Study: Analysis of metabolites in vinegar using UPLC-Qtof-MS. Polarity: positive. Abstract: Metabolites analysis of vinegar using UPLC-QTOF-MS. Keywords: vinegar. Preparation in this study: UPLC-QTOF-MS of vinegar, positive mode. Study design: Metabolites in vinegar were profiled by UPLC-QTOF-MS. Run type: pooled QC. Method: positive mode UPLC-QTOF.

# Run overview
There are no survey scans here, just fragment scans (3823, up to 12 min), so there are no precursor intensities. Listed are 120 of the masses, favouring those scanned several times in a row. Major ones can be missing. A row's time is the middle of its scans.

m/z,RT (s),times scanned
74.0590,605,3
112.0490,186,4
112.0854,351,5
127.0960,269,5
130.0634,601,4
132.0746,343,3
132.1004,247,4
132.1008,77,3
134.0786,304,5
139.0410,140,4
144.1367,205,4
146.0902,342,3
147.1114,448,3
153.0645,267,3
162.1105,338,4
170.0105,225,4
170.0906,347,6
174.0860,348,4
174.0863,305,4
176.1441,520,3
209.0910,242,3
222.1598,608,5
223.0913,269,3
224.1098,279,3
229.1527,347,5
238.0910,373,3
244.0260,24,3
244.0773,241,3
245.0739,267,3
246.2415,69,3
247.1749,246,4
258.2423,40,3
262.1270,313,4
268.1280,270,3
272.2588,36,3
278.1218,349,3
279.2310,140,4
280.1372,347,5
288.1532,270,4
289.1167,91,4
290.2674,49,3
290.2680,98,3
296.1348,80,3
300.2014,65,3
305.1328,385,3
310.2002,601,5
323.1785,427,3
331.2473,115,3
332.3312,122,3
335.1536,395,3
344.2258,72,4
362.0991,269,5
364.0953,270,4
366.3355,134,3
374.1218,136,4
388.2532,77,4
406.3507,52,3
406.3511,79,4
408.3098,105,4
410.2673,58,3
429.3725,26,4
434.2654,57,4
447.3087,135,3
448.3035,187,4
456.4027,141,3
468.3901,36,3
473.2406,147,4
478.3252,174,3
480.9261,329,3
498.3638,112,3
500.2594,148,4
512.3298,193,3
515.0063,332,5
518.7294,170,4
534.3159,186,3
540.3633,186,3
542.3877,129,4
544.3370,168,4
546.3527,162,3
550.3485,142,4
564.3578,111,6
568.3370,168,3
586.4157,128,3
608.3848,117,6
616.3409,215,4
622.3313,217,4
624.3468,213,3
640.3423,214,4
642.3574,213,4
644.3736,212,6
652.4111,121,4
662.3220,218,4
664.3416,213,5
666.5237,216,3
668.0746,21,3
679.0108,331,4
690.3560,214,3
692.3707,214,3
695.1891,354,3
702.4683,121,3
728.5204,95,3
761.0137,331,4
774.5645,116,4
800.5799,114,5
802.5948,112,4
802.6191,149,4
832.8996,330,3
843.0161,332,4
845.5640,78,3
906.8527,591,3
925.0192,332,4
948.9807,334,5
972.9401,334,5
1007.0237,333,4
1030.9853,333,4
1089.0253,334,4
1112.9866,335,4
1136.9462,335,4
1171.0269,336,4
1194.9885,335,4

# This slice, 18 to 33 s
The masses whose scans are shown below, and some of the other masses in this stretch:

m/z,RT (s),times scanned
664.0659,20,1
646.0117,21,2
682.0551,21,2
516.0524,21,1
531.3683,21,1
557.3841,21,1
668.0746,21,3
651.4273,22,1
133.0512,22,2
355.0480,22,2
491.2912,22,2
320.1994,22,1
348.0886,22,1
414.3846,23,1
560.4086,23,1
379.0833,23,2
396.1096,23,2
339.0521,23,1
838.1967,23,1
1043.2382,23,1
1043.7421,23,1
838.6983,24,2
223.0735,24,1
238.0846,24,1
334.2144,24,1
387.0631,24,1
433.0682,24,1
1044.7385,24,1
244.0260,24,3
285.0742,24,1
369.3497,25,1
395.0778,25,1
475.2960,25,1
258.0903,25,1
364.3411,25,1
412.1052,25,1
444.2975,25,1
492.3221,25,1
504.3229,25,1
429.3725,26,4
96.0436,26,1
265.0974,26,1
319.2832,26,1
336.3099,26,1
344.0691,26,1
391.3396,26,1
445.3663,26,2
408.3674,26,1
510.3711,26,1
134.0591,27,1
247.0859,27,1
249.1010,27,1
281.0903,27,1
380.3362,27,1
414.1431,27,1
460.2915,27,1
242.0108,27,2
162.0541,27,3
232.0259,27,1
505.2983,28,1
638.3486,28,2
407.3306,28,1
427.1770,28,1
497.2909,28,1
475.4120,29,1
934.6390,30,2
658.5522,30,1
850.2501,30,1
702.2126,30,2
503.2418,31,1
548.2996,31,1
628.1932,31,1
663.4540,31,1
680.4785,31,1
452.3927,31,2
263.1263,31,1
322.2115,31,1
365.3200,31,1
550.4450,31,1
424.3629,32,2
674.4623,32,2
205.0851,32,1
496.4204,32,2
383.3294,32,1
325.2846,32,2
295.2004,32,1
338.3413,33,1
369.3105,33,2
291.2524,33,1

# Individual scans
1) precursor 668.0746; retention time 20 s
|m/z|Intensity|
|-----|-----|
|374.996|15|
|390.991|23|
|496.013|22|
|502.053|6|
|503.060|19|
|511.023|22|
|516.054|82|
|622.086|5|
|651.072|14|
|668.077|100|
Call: Tentative formulas, best first: C30H23NO15P+ 0.16. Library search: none.

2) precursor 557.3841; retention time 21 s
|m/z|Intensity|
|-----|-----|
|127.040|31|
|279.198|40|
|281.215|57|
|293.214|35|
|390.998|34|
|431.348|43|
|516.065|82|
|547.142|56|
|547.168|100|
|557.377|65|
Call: Formula: undetermined. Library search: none.

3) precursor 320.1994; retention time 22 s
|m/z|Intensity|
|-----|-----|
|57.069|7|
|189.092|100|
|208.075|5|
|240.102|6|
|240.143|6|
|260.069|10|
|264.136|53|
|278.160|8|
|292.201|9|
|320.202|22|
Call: Neutral losses: C4H8 to 264.136. Fragments with one fitting formula: 57.069 C4H9+. Formula: undetermined. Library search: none.

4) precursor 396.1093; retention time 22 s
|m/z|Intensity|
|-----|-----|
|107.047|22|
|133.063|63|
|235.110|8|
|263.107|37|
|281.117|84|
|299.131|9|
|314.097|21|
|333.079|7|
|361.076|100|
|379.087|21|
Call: Ion formula C18H22NO7S+; adduct and structure open. Class: Furanoid lignans.
Annotated peaks: 107.047: C7H7O+ | 133.063: C9H9O+ | 235.110: C17H15O+ | 263.107: C15H19O2S+ | 281.117: C15H21O3S+ | 314.097: C17H16NO5+ | 333.079: C17H17O5S+ | 379.087: C18H19O7S+

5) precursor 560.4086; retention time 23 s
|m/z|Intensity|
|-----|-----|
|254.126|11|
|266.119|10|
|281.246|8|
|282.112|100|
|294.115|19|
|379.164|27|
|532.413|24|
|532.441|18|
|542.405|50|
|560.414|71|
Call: Neutral losses: CO to 532.413. Tentative formulas, best first: C34H58NO3S+ 0.18; C30H58NO8+ 0.11. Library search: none.

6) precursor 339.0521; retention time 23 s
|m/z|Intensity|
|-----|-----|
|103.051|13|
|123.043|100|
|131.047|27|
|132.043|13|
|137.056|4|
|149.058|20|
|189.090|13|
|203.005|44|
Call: Likely formula C15H14O7S ([M+H]+, ion C15H15O7S+).
Annotated peaks: 123.043: C7H7O2+ | 131.047: C9H7O+ | 149.058: C9H9O2+ | 189.090: C12H13O2+
Candidates for C15H14O7S [M+H]+, with the chance of each: O=S(=O)(O)Oc1cc(C2CCc3ccc(O)cc3O2)ccc1O (in silico) (0.05) | O=S(=O)(O)Oc1cccc(C2Oc3cc(O)ccc3CC2O)c1 (0.05) | O=S(=O)(O)Oc1ccc2c(c1)OC(c1ccc(O)c(O)c1)CC2 (in silico) (0.04) | something else (0.86)

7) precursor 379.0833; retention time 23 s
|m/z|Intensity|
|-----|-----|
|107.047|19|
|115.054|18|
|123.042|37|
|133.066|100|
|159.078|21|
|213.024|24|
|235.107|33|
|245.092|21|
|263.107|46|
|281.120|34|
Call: Ion formula C18H19O7S+; adduct and structure open. This ion alone may not settle the call.
Annotated peaks: 107.047: C7H7O+ | 115.054: C9H7+ | 123.042: C7H7O2+ | 159.078: C11H11O+ | 263.107: C15H19O2S+

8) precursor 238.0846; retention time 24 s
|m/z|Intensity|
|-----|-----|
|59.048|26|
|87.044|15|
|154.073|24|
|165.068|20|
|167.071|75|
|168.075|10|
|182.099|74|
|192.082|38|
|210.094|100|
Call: Likely formula C15H11NO2 ([M+H]+, ion C15H12NO2+). Much of the strong signal is not assigned to this ion.

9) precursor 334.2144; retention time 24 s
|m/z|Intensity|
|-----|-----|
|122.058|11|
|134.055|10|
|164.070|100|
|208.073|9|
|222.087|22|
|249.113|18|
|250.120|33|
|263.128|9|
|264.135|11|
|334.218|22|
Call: Tentative formulas, best first: C15H32N3O3S+ 0.20. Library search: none.

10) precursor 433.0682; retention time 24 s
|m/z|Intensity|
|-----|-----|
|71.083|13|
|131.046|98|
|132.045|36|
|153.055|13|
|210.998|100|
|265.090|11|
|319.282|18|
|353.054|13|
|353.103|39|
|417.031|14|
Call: Neutral losses: HPO3 to 353.103. Fragments with one fitting formula: 71.083 C5H11+. Formula: undetermined. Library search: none.

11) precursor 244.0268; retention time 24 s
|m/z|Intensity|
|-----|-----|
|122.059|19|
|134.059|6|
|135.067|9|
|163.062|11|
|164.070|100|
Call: Likely formula C9H9NO5S ([M+H]+, ion C9H10NO5S+).
Annotated peaks: 122.059: C7H8NO+ | 134.059: C8H8NO+ | 164.070: C9H10NO2+
Candidates for C9H9NO5S [M+H]+, with the chance of each: O=C1CCc2cc(OS(=O)(=O)O)ccc2N1 (in silico) (0.20) | something else (0.80)

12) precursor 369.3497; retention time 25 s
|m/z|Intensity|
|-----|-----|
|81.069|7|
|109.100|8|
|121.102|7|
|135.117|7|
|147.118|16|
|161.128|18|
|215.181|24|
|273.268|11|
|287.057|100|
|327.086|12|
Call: Fragments with one fitting formula: 135.117 C10H15+, 121.102 C9H13+. Formula: undetermined. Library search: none.

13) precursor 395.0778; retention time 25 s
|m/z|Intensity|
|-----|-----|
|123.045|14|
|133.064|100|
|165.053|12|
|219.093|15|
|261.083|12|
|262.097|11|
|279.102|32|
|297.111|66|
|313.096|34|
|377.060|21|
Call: Ion formula probably C18H19O8S+. This ion alone may not settle the call.
Annotated peaks: 133.064: C9H9O+ | 165.053: C9H9O3+ | 279.102: C15H19O3S+ | 297.111: C18H17O4+

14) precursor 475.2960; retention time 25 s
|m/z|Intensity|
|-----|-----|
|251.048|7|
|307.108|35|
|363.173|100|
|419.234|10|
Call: Likely formula C28H43O4P ([M+H]+, ion C28H44O4P+).
Annotated peaks: 307.108: C16H20O4P+ | 363.173: C20H28O4P+ | 419.234: C24H36O4P+

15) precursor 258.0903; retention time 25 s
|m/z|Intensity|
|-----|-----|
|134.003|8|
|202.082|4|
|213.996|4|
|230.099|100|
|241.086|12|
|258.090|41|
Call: Tentative formulas, best first: C15H16NOS+ 0.17. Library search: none.

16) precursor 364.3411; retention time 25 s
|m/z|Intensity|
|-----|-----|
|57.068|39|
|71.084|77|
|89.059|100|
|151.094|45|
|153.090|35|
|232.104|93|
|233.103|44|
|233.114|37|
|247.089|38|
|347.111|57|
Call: Fragments with one fitting formula: 89.059 C4H9O2+, 71.084 C5H11+, 57.068 C4H9+. Formula: undetermined. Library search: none.

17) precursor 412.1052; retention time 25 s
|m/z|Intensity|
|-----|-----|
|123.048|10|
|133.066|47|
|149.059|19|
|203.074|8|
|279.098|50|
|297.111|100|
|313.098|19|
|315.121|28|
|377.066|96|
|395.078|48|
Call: Likely formula C18H18O8S ([M+NH4]+, ion C18H22NO8S+).
Annotated peaks: 123.048: C4H11O2S+ | 133.066: C6H13OS+ | 149.059: C9H9O2+ | 203.074: C9H15O3S+ | 297.111: C15H21O4S+ | 315.121: C18H19O5+ | 377.066: C18H17O7S+ | 395.078: C18H19O8S+

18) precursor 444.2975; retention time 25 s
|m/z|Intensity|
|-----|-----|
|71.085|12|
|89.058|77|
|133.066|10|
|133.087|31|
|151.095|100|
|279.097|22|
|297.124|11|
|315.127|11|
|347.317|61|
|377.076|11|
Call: Ion formula probably C20H46NO7S+.
Annotated peaks: 71.085: C5H11+ | 89.058: C4H9O2+ | 133.066: C6H13OS+ | 151.095: C6H15O4+ | 347.317: C20H43O4+

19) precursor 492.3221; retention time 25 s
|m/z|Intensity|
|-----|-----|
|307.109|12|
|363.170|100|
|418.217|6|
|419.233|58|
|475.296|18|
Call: Comes out with scan 14, and together they fit one molecule, C28H43O4P, as [M+H]+ there and [M+NH4]+ here. The ion is then C28H47NO4P+.
Annotated peaks: 307.109: C16H20O4P+ | 363.170: C20H28O4P+ | 419.233: C24H36O4P+ | 475.296: C28H44O4P+
Candidates for C28H43O4P [M+NH4]+, with the chance of each: bis(2,4-ditert-butylphenyl) hydrogen phosphate, CC(C)(C)c1ccc(OP(=O)(O)Oc2ccc(C(C)(C)C)cc2C(C)(C)C)c(C(C)(C)C)c1 (0.46) | bis(2,6-ditert-butylphenyl) hydrogen phosphate, CC(C)(C)c1cccc(C(C)(C)C)c1OP(=O)(O)Oc1c(C(C)(C)C)cccc1C(C)(C)C (0.04) | something else (0.50)

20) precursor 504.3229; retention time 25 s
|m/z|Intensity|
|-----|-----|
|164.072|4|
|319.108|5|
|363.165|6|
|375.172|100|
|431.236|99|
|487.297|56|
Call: Ion formula probably C29H47NO4P+.
Annotated peaks: 319.108: C17H20O4P+ | 375.172: C21H28O4P+ | 431.236: C25H36O4P+ | 487.297: C29H44O4P+
Candidates for C29H43O4P [M+NH4]+, with the chance of each: CC(C)(C)c1cc2c(c(C(C)(C)C)c1)OP(=O)(O)Oc1c(cc(C(C)(C)C)cc1C(C)(C)C)C2 (0.47) | something else (0.53)

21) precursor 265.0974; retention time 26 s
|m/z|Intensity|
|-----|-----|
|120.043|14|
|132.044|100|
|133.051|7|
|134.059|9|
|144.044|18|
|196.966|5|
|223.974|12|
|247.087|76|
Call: Likely formula C16H12N2O2 ([M+H]+, ion C16H13N2O2+).
Annotated peaks: 120.043: C7H6NO+ | 132.044: C8H6NO+ | 134.059: C8H8NO+ | 144.044: C9H6NO+ | 247.087: C16H11N2O+
Candidates for C16H12N2O2 [M+H]+, with the chance of each: 2-(3-oxo-1,2-dihydroindol-2-yl)-1,2-dihydroindol-3-one, O=C1c2ccccc2NC1C1Nc2ccccc2C1=O (0.11) | 1-(3-oxo-1,2-dihydroindol-2-yl)-2H-indol-3-one, O=C1CN(C2Nc3ccccc3C2=O)c2ccccc21 (0.03) | something else (0.86)

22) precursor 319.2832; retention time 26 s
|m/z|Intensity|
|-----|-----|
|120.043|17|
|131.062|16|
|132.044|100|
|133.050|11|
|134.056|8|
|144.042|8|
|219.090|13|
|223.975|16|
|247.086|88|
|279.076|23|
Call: Ion formula probably C18H39O4+. This ion alone may not settle the call. Much of the strong signal is not assigned to this ion.

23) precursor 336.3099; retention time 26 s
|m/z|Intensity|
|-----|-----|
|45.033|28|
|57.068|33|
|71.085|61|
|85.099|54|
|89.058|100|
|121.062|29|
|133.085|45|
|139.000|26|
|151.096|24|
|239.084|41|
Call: [M+NH4]+ of C18H38O4; probably Triethylene Glycol Monododecyl Ether, CCCCCCCCCCCCOCCOCCOCCO or a near isomer.
Annotated peaks: 45.033: C2H5O+ | 57.068: C4H9+ | 71.085: C5H11+ | 151.096: C6H15O4+
Candidates for C18H38O4 [M+NH4]+, with the chance of each: Triethylene Glycol Monododecyl Ether, CCCCCCCCCCCCOCCOCCOCCO (0.48) | 2-[2-[2-(5-methylundecoxy)ethoxy]ethoxy]ethanol, CCCCCCC(C)CCCCOCCOCCOCCO (0.03) | something else (0.49)

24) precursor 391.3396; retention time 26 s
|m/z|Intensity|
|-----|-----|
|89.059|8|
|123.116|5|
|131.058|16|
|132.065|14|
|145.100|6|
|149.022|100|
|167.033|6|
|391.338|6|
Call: Ion formula C22H47O5+; adduct and structure open. This ion alone may not settle the call.

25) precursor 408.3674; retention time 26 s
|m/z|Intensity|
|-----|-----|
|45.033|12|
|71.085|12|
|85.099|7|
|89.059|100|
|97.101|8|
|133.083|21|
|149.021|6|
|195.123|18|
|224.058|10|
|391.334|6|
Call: Tentatively 2-[2-[2-(2-tetradecoxyethoxy)ethoxy]ethoxy]ethanol, CCCCCCCCCCCCCCOCCOCCOCCOCCO or a related isomer (C22H46O5, [M+NH4]+). Class: Organooxygen compounds.
Annotated peaks: 45.033: C2H5O+ | 71.085: C5H11+ | 85.099: C6H13+ | 97.101: C7H13+ | 195.123: C8H19O5+

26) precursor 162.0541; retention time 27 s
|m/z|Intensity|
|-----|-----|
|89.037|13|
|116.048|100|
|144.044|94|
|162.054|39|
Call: Likely formula C9H7NO2 ([M+H]+, ion C9H8NO2+).
Annotated peaks: 89.037: C7H5+ | 116.048: C8H6N+ | 144.044: C9H6NO+ | 162.054: C9H8NO2+ (precursor)
Candidates for C9H7NO2 [M+H]+, with the chance of each: 2,8-Quinolinediol, O=c1ccc2cccc(O)c2[nH]1 (0.34) | 1,5-isoquinolinediol, O=c1[nH]ccc2c(O)cccc12 (0.06) | 3-hydroxy-1H-quinolin-2-one, O=c1[nH]c2ccccc2cc1O (0.04) | something else (0.56)

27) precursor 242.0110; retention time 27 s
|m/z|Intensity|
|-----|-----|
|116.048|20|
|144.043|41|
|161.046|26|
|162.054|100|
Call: Likely formula C9H7NO5S ([M+H]+, ion C9H8NO5S+).
Annotated peaks: 116.048: C8H6N+ | 144.043: C9H6NO+ | 162.054: C9H8NO2+
Candidates for C9H7NO5S [M+H]+, with the chance of each: (2-oxo-1H-quinolin-8-yl) hydrogen sulfate, O=c1ccc2cccc(OS(=O)(=O)O)c2[nH]1 (0.24) | (8-hydroxyquinolin-5-yl) hydrogen sulfate, O=S(=O)(O)Oc1ccc(O)c2ncccc12 (0.10) | 2,8-Quinolinediol 2-sulfate, O=S(=O)(O)Oc1ccc2cccc(O)c2n1 (0.03) | something else (0.63)

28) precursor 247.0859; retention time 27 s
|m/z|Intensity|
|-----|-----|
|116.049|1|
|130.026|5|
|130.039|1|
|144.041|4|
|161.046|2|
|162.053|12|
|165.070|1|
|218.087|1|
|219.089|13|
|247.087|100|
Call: Appears at about the same time as scan 21, and together they fit one molecule, C16H12N2O2, as [M+H]+ there and [M+H-H2O]+ here. That would make the ion C16H11N2O+.

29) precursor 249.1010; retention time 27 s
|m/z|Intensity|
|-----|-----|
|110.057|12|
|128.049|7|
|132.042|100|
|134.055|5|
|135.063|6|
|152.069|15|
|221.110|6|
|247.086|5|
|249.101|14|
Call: Likely formula C16H12N2O ([M+H]+, ion C16H13N2O+). Class: Indoles and derivatives.
Annotated peaks: 110.057: C6H8NO+ | 128.049: C9H6N+ | 132.042: C8H6NO+ | 249.101: C16H13N2O+ (precursor)
Candidates for C16H12N2O [M+H]+, with the chance of each: 2-(1H-indol-3-yl)-1,2-dihydroindol-3-one, O=C1c2ccccc2NC1c1c[nH]c2ccccc12 (0.32) | 3-(1H-indol-3-yl)-1,3-dihydroindol-2-one, OC1=Nc2ccccc2C1c1c[nH]c2ccccc12 (in silico) (0.04) | 2-(1H-indol-3-ylmethylideneamino)benzaldehyde, O=Cc1ccccc1N=Cc1c[nH]c2ccccc12 (0.04) | something else (0.60)

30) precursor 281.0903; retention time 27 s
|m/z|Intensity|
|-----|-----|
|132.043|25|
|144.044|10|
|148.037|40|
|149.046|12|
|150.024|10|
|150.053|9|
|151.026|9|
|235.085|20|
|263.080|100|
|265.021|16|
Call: Likely formula C16H12N2O3 ([M+H]+, ion C16H13N2O3+).
Annotated peaks: 132.043: C8H6NO+ | 144.044: C9H6NO+ | 148.037: C8H6NO2+ | 150.053: C8H8NO2+ | 235.085: C15H11N2O+ | 263.080: C16H11N2O2+

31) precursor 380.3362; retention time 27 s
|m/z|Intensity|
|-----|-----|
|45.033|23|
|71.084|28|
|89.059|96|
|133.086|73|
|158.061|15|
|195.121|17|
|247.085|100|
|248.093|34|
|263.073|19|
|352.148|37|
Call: Fragments with one fitting formula: 89.059 C4H9O2+, 71.084 C5H11+, 45.033 C2H5O+. Formula: undetermined. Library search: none.

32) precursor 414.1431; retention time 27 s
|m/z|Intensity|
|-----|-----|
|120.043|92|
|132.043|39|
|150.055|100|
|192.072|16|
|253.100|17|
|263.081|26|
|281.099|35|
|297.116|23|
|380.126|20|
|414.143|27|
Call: Tentative formulas, best first: C21H21FN3O5+ 0.09. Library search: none.

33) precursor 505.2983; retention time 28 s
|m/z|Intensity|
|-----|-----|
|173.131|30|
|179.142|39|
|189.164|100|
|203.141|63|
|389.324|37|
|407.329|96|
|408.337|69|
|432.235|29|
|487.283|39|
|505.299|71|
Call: Formula: undetermined. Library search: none.

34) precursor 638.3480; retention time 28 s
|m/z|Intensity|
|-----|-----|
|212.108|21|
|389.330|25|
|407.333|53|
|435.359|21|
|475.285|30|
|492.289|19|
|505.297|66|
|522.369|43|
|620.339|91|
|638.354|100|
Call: Neutral losses: H2O to 620.339, C6H10O4 to 492.289. Formula: undetermined. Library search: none.

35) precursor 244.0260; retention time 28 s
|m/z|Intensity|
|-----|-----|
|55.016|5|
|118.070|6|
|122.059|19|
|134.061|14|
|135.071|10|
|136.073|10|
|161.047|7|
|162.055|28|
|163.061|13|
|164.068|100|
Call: Likely formula C9H9NO5S ([M+H]+, ion C9H10NO5S+).
Annotated peaks: 55.016: C3H3O+ | 122.059: C7H8NO+ | 162.055: C9H8NO2+ | 164.068: C9H10NO2+
Candidates for C9H9NO5S [M+H]+, with the chance of each: O=C1CCc2cc(OS(=O)(=O)O)ccc2N1 (in silico) (0.20) | something else (0.80)

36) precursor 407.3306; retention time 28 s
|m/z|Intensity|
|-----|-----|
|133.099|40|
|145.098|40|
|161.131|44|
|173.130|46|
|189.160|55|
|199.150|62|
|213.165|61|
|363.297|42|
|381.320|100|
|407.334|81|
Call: Ion formula probably C22H47O6+. This ion alone may not settle the call.

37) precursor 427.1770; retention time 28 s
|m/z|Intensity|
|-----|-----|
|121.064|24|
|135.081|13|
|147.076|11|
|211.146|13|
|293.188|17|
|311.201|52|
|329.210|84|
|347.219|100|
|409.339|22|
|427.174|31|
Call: Neutral losses: SO3 to 347.219. Tentative formulas, best first: C22H27N4O3S+ 0.12. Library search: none.

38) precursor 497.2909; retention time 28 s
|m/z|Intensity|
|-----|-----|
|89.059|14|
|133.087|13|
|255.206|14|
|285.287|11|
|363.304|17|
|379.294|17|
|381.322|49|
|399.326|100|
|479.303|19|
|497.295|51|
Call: Fragments with one fitting formula: 89.059 C4H9O2+. Formula: undetermined. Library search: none.

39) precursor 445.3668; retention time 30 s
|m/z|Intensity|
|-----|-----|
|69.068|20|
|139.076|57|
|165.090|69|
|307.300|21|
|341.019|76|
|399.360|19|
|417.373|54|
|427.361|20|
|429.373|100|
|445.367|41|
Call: Ion formula probably C29H49O3+.
Annotated peaks: 69.068: C5H9+ | 139.076: C8H11O2+ | 165.090: C10H13O2+ | 307.300: C21H39O+ | 399.360: C28H47O+ | 417.373: C28H49O2+ | 445.367: C29H49O3+ (precursor)

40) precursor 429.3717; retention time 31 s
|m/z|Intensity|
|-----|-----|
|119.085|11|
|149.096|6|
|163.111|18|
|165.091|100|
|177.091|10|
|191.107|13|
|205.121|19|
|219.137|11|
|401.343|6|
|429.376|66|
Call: Tentative formulas, best first: C29H49O2+ 0.63. If C29H49O2+: peaks explained: 401.343 C27H45O2+, 219.137 C14H19O2+, 205.121 C13H17O2+, 191.107 C12H15O2+, 177.091 C11H13O2+, 165.091 C10H13O2+, 163.111 C11H15O+, 149.096 C10H13O+, 119.085 C9H11+. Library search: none.

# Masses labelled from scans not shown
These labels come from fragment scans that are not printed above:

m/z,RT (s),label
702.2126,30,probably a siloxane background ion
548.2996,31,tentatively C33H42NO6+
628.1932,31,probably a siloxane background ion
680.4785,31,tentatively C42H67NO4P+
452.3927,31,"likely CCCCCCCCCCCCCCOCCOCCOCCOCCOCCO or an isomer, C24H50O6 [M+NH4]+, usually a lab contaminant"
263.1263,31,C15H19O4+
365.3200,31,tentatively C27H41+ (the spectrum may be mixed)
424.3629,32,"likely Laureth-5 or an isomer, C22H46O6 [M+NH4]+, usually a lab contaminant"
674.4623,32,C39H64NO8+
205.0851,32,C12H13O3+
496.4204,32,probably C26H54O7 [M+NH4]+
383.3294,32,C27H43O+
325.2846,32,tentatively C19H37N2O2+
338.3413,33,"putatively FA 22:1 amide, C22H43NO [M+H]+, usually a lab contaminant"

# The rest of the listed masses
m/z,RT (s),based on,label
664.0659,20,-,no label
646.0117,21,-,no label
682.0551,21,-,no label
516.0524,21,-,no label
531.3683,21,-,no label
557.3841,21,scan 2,no label
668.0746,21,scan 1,no label
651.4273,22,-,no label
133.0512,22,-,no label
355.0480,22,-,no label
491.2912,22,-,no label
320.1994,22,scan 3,no label
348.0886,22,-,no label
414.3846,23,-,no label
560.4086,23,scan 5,no label
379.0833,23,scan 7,probably C18H19O7S+
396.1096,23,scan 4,C18H22NO7S+
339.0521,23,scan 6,probably C15H14O7S [M+H]+
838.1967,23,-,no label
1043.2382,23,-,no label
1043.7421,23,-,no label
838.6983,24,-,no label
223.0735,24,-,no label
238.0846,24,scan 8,probably C15H11NO2 [M+H]+ (the spectrum may be mixed)
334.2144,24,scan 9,no label
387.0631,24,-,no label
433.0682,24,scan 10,no label
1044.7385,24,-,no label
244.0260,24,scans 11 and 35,probably C9H9NO5S [M+H]+
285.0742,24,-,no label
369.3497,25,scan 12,no label
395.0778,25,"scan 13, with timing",probably [M+H]+ of the molecule that gives 412.1052 (C18H18O8S)
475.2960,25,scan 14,probably C28H43O4P [M+H]+
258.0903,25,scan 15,no label
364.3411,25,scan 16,no label
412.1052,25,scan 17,probably C18H18O8S [M+NH4]+
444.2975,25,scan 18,tentatively C20H46NO7S+
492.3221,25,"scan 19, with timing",probably [M+NH4]+ of the molecule that gives 475.2960 (C28H43O4P)
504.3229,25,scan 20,tentatively C29H47NO4P+
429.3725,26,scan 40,no label
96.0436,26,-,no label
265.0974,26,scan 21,probably C16H12N2O2 [M+H]+
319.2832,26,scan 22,tentatively C18H39O4+ (the spectrum may be mixed)
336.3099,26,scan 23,"likely Triethylene Glycol Monododecyl Ether or an isomer, C18H38O4 [M+NH4]+, usually a lab contaminant"
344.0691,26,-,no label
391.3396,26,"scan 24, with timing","probably [M+H]+ of the molecule that gives 408.3674 (C22H46O5), usually a lab contaminant"
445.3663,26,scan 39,tentatively C29H49O3+
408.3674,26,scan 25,"tentatively 2-[2-[2-(2-tetradecoxyethoxy)ethoxy]ethoxy]ethanol or an isomer, C22H46O5 [M+NH4]+, usually a lab contaminant"
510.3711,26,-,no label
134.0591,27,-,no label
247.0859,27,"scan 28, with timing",probably [M+H-H2O]+ of the molecule that gives 265.0974 (C16H12N2O2)
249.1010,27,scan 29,probably C16H12N2O [M+H]+
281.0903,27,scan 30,probably C16H12N2O3 [M+H]+
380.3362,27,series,"likely a PEG-type polymer or detergent, one of a series 44.026 Da apart in neutral mass"
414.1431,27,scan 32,no label
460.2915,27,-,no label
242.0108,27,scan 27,probably C9H7NO5S [M+H]+
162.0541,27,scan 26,probably C9H7NO2 [M+H]+
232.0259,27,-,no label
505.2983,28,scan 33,no label
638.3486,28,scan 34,no label
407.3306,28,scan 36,tentatively C22H47O6+
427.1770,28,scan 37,no label
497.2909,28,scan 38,no label
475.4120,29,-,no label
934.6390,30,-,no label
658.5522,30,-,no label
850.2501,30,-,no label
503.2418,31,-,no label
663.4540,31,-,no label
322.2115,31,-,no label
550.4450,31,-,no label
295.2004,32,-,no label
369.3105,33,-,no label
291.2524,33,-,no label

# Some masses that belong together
- At 25 s, 2 masses probably come from one molecule, C28H43O4P: 475.2960 [M+H]+ and 492.3221 [M+NH4]+.
- At 25 s, 2 masses probably come from one molecule, C18H18O8S: 412.1052 [M+NH4]+ and 395.0778 [M+H]+.
- At 26 s, 2 masses probably come from one molecule, C16H12N2O2: 265.0974 [M+H]+ and 247.0859 [M+H-H2O]+.
- At 26 s, 2 masses probably come from one molecule, tentatively 2-[2-[2-(2-tetradecoxyethoxy)ethoxy]ethoxy]ethanol or an isomer (C22H46O5), usually a lab contaminant: 408.3674 [M+NH4]+ and 391.3396 [M+H]+.